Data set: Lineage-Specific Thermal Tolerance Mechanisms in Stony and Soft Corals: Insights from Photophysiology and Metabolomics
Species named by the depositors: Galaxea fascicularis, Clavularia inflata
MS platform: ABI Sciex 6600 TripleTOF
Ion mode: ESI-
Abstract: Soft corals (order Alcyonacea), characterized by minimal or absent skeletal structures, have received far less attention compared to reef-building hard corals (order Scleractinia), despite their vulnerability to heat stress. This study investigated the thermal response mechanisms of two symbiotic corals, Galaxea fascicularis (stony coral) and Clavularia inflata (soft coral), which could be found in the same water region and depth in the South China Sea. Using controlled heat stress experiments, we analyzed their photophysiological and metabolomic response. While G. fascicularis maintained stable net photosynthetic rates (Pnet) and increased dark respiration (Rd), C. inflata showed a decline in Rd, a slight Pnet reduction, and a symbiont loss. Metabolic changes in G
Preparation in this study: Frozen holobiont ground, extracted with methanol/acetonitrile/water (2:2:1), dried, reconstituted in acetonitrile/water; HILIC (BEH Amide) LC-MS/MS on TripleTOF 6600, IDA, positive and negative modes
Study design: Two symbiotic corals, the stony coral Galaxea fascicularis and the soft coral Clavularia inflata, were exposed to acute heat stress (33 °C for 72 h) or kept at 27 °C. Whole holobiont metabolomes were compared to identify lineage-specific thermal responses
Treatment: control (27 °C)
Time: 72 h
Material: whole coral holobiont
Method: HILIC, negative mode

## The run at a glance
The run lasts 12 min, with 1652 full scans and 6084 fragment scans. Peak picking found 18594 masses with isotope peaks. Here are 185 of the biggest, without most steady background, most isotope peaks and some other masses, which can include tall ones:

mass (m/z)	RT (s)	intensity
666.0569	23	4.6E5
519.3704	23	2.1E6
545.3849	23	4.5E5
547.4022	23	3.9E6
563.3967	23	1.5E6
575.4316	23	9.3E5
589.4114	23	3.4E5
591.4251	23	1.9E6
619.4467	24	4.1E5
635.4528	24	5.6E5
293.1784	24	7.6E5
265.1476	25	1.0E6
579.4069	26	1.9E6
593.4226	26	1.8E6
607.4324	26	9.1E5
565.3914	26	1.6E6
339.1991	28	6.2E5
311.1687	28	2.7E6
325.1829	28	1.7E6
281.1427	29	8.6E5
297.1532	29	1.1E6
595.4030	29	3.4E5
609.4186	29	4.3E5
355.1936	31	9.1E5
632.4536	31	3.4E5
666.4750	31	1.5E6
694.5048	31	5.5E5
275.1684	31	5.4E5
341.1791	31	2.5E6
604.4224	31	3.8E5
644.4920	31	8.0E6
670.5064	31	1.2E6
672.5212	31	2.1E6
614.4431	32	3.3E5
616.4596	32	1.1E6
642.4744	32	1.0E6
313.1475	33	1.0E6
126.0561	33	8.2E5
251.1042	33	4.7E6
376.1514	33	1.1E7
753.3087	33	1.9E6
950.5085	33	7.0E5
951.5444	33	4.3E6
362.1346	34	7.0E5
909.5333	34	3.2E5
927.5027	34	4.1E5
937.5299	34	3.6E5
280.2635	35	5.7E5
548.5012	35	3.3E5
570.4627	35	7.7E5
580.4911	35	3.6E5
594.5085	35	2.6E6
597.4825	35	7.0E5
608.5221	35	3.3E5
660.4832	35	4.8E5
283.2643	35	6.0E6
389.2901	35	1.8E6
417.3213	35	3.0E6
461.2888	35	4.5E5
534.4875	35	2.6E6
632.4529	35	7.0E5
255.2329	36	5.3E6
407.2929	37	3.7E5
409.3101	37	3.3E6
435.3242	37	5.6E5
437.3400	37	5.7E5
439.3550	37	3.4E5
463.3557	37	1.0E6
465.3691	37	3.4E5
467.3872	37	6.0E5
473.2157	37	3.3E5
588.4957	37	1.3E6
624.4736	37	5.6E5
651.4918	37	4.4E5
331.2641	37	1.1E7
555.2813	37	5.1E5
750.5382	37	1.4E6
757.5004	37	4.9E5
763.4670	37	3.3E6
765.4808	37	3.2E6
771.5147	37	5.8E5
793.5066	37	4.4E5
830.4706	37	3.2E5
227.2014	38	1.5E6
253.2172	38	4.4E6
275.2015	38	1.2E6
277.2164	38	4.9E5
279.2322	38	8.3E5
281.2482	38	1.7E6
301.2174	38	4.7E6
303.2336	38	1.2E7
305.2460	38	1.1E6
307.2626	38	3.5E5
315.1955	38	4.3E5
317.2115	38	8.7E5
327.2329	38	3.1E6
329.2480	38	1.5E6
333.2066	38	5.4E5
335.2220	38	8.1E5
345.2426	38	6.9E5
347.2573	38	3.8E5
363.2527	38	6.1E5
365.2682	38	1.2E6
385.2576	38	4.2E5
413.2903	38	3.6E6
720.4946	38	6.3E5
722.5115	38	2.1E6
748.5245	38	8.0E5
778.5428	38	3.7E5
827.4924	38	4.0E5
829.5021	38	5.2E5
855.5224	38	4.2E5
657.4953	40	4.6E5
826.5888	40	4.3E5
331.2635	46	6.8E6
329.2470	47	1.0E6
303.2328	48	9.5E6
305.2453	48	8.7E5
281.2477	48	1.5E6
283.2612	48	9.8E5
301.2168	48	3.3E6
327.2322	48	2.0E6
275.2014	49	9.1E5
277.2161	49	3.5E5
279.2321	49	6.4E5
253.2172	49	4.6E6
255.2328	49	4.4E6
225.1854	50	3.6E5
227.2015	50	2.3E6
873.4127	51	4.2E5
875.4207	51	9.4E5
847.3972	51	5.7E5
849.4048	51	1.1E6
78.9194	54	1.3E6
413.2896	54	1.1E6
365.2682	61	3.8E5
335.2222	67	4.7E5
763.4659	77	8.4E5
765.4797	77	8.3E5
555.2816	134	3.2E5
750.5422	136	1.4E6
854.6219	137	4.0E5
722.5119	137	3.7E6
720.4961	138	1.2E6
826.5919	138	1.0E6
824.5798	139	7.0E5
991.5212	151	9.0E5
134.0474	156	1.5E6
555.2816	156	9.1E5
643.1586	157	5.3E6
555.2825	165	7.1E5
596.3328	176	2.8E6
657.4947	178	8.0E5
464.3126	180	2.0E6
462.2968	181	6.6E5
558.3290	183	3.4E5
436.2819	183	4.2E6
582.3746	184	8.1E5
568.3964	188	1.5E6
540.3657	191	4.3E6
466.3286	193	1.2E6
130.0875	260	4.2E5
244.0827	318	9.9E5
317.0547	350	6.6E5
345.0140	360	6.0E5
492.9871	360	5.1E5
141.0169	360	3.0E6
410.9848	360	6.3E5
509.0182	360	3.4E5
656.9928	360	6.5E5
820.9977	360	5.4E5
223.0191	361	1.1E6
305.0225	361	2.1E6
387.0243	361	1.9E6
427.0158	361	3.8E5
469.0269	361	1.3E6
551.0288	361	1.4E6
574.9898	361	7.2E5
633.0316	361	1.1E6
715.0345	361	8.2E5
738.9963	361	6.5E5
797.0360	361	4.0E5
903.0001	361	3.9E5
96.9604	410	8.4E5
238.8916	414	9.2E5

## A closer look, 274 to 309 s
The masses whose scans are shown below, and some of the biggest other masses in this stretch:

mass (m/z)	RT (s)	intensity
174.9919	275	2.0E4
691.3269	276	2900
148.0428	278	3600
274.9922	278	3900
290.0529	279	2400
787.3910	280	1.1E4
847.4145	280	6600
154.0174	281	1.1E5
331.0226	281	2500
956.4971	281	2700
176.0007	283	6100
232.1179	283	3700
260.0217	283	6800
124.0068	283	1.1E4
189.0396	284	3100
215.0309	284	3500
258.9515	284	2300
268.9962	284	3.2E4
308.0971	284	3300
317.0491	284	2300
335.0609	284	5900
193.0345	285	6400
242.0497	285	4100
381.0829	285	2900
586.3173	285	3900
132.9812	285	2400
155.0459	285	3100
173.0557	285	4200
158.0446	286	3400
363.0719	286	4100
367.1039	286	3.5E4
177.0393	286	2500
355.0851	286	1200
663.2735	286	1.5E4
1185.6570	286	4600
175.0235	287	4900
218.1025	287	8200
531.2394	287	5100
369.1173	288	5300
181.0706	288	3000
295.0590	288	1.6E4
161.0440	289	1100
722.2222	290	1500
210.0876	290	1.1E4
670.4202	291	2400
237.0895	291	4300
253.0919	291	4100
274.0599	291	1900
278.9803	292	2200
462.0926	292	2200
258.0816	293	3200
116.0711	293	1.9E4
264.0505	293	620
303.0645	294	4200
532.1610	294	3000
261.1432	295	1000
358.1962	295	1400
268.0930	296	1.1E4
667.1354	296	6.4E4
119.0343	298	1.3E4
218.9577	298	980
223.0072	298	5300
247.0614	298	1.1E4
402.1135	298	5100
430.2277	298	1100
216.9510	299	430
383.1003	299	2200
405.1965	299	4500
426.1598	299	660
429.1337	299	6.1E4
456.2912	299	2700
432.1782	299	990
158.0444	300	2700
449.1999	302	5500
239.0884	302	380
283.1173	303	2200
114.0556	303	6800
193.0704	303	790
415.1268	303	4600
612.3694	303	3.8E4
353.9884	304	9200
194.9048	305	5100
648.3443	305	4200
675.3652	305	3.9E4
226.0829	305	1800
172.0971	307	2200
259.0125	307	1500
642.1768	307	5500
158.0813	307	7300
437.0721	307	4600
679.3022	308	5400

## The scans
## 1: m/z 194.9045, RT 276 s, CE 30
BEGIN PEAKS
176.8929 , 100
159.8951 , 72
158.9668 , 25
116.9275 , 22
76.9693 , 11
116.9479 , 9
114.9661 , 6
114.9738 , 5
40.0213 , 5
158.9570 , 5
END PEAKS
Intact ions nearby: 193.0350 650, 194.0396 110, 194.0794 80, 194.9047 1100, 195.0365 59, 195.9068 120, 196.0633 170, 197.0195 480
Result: Likely inorganic or metal-containing ion.

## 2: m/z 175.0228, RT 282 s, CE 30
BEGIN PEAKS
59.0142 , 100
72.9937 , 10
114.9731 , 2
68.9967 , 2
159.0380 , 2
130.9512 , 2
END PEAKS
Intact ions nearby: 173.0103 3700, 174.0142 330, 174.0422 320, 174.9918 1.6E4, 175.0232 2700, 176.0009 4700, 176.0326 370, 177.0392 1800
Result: Tentative composition C6H7O6-. A better scan would help confirm this. The spectrum may be mixed.
Peak formulas, by exact mass: 59.0142: C2H3O2- | 72.9937: C2HO3-

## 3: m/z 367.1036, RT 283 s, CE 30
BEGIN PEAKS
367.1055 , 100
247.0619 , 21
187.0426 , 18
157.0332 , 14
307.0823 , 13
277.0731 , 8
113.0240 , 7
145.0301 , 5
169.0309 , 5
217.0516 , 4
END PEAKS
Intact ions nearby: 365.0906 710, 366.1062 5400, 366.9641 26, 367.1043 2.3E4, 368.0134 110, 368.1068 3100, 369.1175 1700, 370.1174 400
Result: Mass differences fit C2H4O2 to 307.0823, C6H12O6 to 187.0426. Small ions: 113.0240 C5H5O3-. Commonly read as 113.0240 (hexuronic acid or hexose fragment), though other structures fit.

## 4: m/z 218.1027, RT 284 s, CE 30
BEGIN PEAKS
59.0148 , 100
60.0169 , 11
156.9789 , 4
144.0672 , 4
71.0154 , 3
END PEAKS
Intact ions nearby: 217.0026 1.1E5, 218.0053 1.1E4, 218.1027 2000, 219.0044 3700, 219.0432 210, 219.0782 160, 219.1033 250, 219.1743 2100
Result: Ion formula C9H16NO5-; adduct and structure open.
Peak formulas, by exact mass: 59.0148: C2H3O2- | 144.0672: C6H10NO3-

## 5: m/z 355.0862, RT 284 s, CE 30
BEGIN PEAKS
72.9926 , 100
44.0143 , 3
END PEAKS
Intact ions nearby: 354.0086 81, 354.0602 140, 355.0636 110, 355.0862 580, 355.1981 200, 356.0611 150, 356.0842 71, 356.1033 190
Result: Tentative composition C12H19O12-. Another ion of the same compound would help confirm this.
Peak formulas, by exact mass: 72.9926: C2HO3-

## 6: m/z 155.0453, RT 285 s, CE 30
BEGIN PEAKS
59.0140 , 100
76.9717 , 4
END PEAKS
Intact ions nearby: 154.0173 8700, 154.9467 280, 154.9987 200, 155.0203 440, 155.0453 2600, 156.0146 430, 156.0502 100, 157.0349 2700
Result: Tentative composition C6H7N2O3-. Another ion of the same compound would help confirm this.
Peak formulas, by exact mass: 59.0140: C2H3O2-

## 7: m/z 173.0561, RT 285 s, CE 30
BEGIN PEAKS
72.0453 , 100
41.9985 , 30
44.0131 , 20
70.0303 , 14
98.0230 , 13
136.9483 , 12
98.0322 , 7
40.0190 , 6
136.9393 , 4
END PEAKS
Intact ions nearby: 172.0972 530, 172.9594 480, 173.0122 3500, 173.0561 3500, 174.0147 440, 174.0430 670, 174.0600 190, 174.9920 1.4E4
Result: C6H9N2O4-; most likely C6H10N2O4 as [M-H]-. No structure assigned. The spectrum may be mixed.
Candidates for C6H10N2O4 [M-H]-, with the chance of each: 4-(methylcarbamoylamino)-4-oxobutanoic acid, CNC(=O)NC(=O)CCC(=O)O (0.30) | O=CNCNC(=O)CCC(=O)O (in silico) (0.04) | something else (0.66)
Peak formulas, by exact mass: 40.0190: C2H2N- | 41.9985: CNO- | 44.0131: CH2NO- | 70.0303: C3H4NO- | 72.0453: C3H6NO-

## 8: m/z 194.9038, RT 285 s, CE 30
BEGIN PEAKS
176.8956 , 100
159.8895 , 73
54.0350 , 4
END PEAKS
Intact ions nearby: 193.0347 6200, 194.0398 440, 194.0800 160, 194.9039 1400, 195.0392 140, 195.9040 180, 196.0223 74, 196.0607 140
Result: Likely inorganic or metal-containing ion.

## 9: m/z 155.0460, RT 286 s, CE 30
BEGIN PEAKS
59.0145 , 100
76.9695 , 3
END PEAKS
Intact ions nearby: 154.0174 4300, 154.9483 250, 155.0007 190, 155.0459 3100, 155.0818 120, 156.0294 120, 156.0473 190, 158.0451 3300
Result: Ion formula C6H7N2O3-; adduct and structure open. Another ion of the same compound would help confirm this.
Peak formulas, by exact mass: 59.0145: C2H3O2-

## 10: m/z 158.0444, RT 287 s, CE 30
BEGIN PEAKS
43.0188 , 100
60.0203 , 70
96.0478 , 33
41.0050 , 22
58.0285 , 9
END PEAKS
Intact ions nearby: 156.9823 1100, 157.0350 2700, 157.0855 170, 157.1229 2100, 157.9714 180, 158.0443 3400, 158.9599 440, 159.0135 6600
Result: Ion formula C6H8NO4-; adduct and structure open. A better scan would help confirm this.

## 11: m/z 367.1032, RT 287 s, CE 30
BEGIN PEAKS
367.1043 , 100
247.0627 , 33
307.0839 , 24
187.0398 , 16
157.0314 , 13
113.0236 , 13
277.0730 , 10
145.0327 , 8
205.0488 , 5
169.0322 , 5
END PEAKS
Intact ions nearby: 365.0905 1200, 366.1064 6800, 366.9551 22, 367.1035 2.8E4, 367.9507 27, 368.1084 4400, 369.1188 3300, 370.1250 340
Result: Mass differences fit C2H4O2 to 307.0839, C6H12O6 to 187.0398.

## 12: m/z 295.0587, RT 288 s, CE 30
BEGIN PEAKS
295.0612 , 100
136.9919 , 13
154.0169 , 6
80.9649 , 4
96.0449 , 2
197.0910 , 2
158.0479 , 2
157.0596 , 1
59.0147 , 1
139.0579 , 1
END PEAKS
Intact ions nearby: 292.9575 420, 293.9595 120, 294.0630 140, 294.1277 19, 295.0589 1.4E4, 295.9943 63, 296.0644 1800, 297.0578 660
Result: Tentative composition C9H15N2O7S-.
Peak formulas, by exact mass: 59.0147: C2H3O2- | 80.9649: HO3S- | 96.0449: C5H6NO- | 136.9919: C3H5O4S- | 139.0579: C8H11S- | 158.0479: C9H6N2O-• | 295.0612: precursor

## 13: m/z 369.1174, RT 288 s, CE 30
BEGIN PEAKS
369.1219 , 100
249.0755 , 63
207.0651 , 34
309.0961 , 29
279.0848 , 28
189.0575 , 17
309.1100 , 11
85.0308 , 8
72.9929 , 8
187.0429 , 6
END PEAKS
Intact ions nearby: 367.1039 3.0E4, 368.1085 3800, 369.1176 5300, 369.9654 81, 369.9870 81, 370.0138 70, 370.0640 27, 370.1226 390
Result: Mass differences fit C2H4O2 to 309.0961, C6H10O5 to 207.0651. Small ions: 72.9929 C2HO3-.

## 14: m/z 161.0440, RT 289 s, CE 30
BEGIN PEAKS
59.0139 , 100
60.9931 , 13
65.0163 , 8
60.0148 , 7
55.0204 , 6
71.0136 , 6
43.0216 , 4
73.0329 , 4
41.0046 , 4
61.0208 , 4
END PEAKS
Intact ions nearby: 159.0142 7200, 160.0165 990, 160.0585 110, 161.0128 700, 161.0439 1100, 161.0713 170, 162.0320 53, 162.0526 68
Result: Tentative composition C6H9O5-.
Peak formulas, by exact mass: 59.0139: C2H3O2- | 60.9931: CHO3- | 71.0136: C3H3O2-

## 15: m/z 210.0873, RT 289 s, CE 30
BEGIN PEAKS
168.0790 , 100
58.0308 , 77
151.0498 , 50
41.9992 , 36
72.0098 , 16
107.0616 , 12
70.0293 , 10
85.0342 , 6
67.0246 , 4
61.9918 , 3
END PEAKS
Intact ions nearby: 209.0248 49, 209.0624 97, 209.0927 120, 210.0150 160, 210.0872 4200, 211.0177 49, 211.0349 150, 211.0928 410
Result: Ion formula C9H12N3O3-; adduct and structure open. Likely class: Carboxylic acids and derivatives.
Peak formulas, by exact mass: 41.9992: CNO- | 58.0308: C2H4NO- | 70.0293: C3H4NO- | 72.0098: C2H2NO2- | 107.0616: C6H7N2-

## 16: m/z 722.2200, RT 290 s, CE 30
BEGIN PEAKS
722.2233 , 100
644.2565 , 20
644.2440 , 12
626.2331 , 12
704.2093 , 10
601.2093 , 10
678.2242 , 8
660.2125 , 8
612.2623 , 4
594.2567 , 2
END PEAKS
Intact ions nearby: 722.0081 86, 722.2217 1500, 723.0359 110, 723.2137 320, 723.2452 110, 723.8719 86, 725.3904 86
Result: The ion is best explained as C32H40ClF3NO12-.
Peak formulas, by exact mass: 612.2623: C30H40F2NO10- | 644.2440: C31H39F3O11-• | 644.2565: C30H40F2NO12- | 678.2242: C31H40ClF3NO10- | 704.2093: C32H38ClF3NO11- | 722.2233: precursor

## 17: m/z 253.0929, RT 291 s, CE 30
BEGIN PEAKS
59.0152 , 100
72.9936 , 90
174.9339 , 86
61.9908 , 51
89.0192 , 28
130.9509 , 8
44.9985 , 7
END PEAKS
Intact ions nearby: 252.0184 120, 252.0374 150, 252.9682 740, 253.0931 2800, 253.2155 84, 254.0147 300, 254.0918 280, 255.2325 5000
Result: Ion formula C9H17O8-; adduct and structure open. A better scan would help confirm this.

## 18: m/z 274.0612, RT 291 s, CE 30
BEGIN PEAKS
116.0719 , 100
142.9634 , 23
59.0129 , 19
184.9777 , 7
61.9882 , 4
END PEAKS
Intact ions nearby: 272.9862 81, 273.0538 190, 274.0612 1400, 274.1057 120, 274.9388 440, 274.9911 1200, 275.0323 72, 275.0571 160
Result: Small ions: 116.0719 C5H10NO2-, 59.0129 C2H3O2-.

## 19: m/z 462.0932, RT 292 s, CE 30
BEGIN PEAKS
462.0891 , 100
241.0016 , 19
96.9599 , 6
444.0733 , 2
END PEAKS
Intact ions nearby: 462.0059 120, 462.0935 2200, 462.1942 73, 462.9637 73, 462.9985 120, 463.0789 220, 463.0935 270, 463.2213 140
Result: Tentative composition C14H24NO14S-.
Candidates for C14H25NO14S [M-H]-, with the chance of each: beta-Galp3S-(1->3-)-GalpNAc, CC(=O)NC1C(O)OC(CO)C(O)C1OC1OC(CO)C(O)C(OS(=O)(=O)O)C1O (0.28) | CC(=O)NC1C(O)C(O)OC(CO)C1OC1OC(COS(=O)(=O)O)C(O)C(O)C1O (0.03) | something else (0.69)
Peak formulas, by exact mass: 96.9599: HO4S- | 241.0016: C6H9O8S- | 462.0891: precursor

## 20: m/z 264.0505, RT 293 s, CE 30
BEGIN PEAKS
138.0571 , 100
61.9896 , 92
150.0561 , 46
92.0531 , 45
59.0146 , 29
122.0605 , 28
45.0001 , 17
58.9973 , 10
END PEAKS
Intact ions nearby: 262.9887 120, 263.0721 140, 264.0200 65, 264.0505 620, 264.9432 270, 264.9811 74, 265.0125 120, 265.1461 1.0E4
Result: Tentative composition C12H10NO6-.

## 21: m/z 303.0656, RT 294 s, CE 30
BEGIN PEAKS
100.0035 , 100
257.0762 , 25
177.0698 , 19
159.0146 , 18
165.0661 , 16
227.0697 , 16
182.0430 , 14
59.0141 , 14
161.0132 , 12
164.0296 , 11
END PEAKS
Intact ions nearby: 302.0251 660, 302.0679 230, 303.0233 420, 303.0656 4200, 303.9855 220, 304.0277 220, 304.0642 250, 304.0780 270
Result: Small ions: 100.0035 C3H2NO3-, 59.0141 C2H3O2-.

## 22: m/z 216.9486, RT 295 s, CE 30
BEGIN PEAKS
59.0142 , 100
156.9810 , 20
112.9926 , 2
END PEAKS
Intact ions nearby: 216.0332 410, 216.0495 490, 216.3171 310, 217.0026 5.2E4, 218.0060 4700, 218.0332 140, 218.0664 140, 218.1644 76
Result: No confident match or formula. The spectrum may be mixed.

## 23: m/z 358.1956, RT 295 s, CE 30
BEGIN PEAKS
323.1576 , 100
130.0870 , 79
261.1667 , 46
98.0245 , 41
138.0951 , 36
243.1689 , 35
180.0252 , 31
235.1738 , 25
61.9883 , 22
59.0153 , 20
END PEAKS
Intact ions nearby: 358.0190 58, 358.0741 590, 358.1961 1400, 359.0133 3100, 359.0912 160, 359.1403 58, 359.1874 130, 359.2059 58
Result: Ion formula C16H28N3O6-; adduct and structure open. A better scan would help confirm this.

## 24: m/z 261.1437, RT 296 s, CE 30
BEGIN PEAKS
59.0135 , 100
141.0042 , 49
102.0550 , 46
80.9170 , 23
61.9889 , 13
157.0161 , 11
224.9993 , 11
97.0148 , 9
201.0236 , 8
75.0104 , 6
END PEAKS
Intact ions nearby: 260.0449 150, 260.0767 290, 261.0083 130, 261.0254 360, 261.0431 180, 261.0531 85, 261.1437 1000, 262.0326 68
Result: Small ions: 102.0550 C4H8NO2-, 59.0135 C2H3O2-.

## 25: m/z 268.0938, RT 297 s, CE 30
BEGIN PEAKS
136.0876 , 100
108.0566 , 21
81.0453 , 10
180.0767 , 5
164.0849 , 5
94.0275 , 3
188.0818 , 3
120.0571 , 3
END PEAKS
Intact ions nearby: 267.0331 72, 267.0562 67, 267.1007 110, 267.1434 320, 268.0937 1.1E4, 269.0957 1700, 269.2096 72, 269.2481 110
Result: Candidate ion formulas, none certain: C11H14N3O5- 0.88. Top candidate: [M-H]- of C11H15N3O5. Assuming C11H14N3O5-: peaks explained: 180.0767 C8H10N3O2-, 136.0876 C7H10N3-, 108.0566 C5H6N3-, 81.0453 C4H5N2-.

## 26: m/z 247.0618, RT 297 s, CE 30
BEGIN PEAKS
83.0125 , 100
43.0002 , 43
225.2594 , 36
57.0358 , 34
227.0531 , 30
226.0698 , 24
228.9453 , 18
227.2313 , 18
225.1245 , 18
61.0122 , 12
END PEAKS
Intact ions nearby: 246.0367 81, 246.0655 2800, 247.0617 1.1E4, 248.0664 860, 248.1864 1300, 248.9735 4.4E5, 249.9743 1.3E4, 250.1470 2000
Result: Tentative composition C13H11O5-. Another ion of the same compound would help confirm this. Some main peaks are unassigned, so the spectrum may be mixed.

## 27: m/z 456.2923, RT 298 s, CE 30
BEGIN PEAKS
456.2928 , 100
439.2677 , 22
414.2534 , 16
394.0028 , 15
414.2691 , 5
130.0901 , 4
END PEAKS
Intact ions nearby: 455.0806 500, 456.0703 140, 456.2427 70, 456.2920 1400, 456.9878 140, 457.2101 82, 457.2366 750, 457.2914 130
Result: Tentative composition C20H38N7O5-. A better scan would help confirm this.

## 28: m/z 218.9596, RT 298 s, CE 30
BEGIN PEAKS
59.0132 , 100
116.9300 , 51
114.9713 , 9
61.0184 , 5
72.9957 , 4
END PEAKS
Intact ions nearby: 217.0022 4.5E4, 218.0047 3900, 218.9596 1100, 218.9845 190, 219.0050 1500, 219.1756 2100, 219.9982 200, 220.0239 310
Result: Likely inorganic or metal-containing ion. A better scan would help confirm this. The spectrum may be mixed.

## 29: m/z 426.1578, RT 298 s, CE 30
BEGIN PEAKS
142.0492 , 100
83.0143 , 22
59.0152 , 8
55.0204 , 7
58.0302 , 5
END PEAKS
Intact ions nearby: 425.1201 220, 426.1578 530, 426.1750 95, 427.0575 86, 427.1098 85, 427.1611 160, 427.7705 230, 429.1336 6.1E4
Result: Small ions: 83.0143 C4H3O2-, 58.0302 C2H4NO-.

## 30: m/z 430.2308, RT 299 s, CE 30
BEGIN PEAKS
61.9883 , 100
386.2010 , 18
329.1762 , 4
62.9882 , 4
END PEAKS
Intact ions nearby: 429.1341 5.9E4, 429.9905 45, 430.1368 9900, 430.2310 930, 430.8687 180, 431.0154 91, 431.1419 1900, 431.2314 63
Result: Candidate ion formulas, none certain: C17H36NO11- 0.09. The spectrum may be mixed.

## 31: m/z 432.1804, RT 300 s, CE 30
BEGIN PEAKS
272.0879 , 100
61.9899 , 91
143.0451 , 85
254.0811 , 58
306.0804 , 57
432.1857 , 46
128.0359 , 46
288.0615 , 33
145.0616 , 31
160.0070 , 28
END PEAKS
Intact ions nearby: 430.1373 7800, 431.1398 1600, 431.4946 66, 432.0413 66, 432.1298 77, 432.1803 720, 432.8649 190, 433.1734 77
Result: Small ions: 143.0451 C5H7N2O3-, 128.0359 C5H6NO3-.

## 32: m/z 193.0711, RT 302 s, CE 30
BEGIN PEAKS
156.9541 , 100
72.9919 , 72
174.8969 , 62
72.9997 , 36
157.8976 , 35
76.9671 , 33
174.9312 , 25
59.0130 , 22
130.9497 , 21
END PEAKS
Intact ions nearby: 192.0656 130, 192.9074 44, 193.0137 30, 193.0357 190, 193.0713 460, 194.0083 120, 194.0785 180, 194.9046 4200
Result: C7H13O6-; most likely C7H14O6 as [M-H]-. No structure assigned. Some main peaks are unassigned, so the spectrum may be mixed.

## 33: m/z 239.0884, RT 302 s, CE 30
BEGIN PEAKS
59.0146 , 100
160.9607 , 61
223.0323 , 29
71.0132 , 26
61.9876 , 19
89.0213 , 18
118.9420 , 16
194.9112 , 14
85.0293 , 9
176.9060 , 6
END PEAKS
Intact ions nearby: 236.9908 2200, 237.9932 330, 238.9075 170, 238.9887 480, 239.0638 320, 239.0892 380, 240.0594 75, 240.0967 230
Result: Small ions: 85.0293 C4H5O2-, 71.0132 C3H3O2-, 59.0146 C2H3O2-. The spectrum may be mixed.

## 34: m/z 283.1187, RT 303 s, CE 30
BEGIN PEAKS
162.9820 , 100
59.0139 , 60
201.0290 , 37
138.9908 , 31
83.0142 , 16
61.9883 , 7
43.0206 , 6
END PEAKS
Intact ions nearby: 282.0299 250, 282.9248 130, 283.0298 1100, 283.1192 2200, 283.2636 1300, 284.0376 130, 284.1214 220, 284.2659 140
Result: Tentative composition C14H19O6-. A better scan would help confirm this. Some main peaks are unassigned, so the spectrum may be mixed. The spectrum may be mixed.

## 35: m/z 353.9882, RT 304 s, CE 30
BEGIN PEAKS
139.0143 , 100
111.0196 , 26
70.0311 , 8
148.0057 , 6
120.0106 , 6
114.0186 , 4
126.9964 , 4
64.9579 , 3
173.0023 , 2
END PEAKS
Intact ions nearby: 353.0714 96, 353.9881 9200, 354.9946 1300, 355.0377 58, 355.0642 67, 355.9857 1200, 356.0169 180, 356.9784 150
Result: Small ions: 139.0143 C5H3N2O3-, 111.0196 C4H3N2O2-.

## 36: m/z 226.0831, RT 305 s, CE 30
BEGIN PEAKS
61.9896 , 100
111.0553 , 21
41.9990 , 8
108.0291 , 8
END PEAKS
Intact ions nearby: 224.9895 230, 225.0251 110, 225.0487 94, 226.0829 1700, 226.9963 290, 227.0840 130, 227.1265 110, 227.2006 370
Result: Tentative composition C9H12N3O4-.

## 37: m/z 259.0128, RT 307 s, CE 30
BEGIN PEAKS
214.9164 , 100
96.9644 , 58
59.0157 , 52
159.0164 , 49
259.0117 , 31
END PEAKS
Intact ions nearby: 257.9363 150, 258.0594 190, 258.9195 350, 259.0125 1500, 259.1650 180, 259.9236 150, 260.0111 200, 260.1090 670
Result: Tentative composition C6H11O9S-. Some main peaks are unassigned, so the spectrum may be mixed.

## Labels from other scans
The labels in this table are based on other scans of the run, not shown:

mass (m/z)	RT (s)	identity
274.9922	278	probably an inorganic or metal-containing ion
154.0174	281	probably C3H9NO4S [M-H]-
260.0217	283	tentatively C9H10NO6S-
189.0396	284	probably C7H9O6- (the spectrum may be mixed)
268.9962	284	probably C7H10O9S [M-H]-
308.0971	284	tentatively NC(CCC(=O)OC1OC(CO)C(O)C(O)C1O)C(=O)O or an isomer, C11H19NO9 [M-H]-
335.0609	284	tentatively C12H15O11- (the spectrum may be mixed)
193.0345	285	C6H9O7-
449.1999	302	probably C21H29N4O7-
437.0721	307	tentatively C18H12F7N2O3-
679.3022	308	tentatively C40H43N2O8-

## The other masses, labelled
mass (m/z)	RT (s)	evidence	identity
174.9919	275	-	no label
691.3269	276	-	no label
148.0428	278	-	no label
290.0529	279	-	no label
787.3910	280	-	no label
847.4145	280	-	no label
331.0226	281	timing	probably [2M+Na-2H]- of the molecule that gives 154.0174 (C3H9NO4S)
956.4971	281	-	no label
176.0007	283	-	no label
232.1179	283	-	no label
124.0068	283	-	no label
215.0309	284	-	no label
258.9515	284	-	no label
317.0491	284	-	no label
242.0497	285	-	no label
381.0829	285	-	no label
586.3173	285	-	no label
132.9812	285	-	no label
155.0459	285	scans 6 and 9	tentatively C6H7N2O3-
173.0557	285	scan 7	probably C6H10N2O4 [M-H]- (the spectrum may be mixed)
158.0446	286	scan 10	probably C6H8NO4-
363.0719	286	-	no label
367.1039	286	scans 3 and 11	no label
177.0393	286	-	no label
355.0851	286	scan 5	tentatively C12H19O12-
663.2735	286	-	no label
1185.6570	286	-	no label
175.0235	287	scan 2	tentatively C6H7O6- (the spectrum may be mixed)
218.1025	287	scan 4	C9H16NO5-
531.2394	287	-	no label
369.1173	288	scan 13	no label
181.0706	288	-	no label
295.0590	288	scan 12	tentatively C9H15N2O7S-
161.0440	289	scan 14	tentatively C6H9O5-
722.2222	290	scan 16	C32H40ClF3NO12-
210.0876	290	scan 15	C9H12N3O3-
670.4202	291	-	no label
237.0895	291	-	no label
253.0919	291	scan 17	probably C9H17O8-
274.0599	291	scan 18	no label
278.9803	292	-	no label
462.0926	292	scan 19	tentatively C14H24NO14S-
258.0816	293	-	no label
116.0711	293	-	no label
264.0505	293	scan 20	tentatively C12H10NO6-
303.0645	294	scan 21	no label
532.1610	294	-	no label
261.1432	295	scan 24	no label
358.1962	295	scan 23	probably C16H28N3O6-
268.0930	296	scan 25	no label
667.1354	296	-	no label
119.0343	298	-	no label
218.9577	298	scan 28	probably an inorganic or metal-containing ion
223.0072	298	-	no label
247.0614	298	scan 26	tentatively C13H11O5- (the spectrum may be mixed)
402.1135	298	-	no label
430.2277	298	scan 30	no label
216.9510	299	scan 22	no label
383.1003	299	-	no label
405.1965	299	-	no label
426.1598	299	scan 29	no label
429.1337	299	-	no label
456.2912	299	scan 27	tentatively C20H38N7O5-
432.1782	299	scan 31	no label
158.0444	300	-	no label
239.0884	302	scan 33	no label
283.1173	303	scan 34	tentatively C14H19O6- (the spectrum may be mixed)
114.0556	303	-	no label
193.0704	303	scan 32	probably C7H14O6 [M-H]- (the spectrum may be mixed)
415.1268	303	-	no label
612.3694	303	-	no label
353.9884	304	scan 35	no label
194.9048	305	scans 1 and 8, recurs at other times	probably an inorganic or metal-containing ion (perhaps background, or a peak's tail)
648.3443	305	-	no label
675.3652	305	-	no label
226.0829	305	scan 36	tentatively C9H12N3O4-
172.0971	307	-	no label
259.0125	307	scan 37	tentatively C6H11O9S- (the spectrum may be mixed)
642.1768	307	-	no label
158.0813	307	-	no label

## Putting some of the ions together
- At 281 s, 2 masses probably come from one molecule, C3H9NO4S: 154.0174 [M-H]- and 331.0226 [2M+Na-2H]-.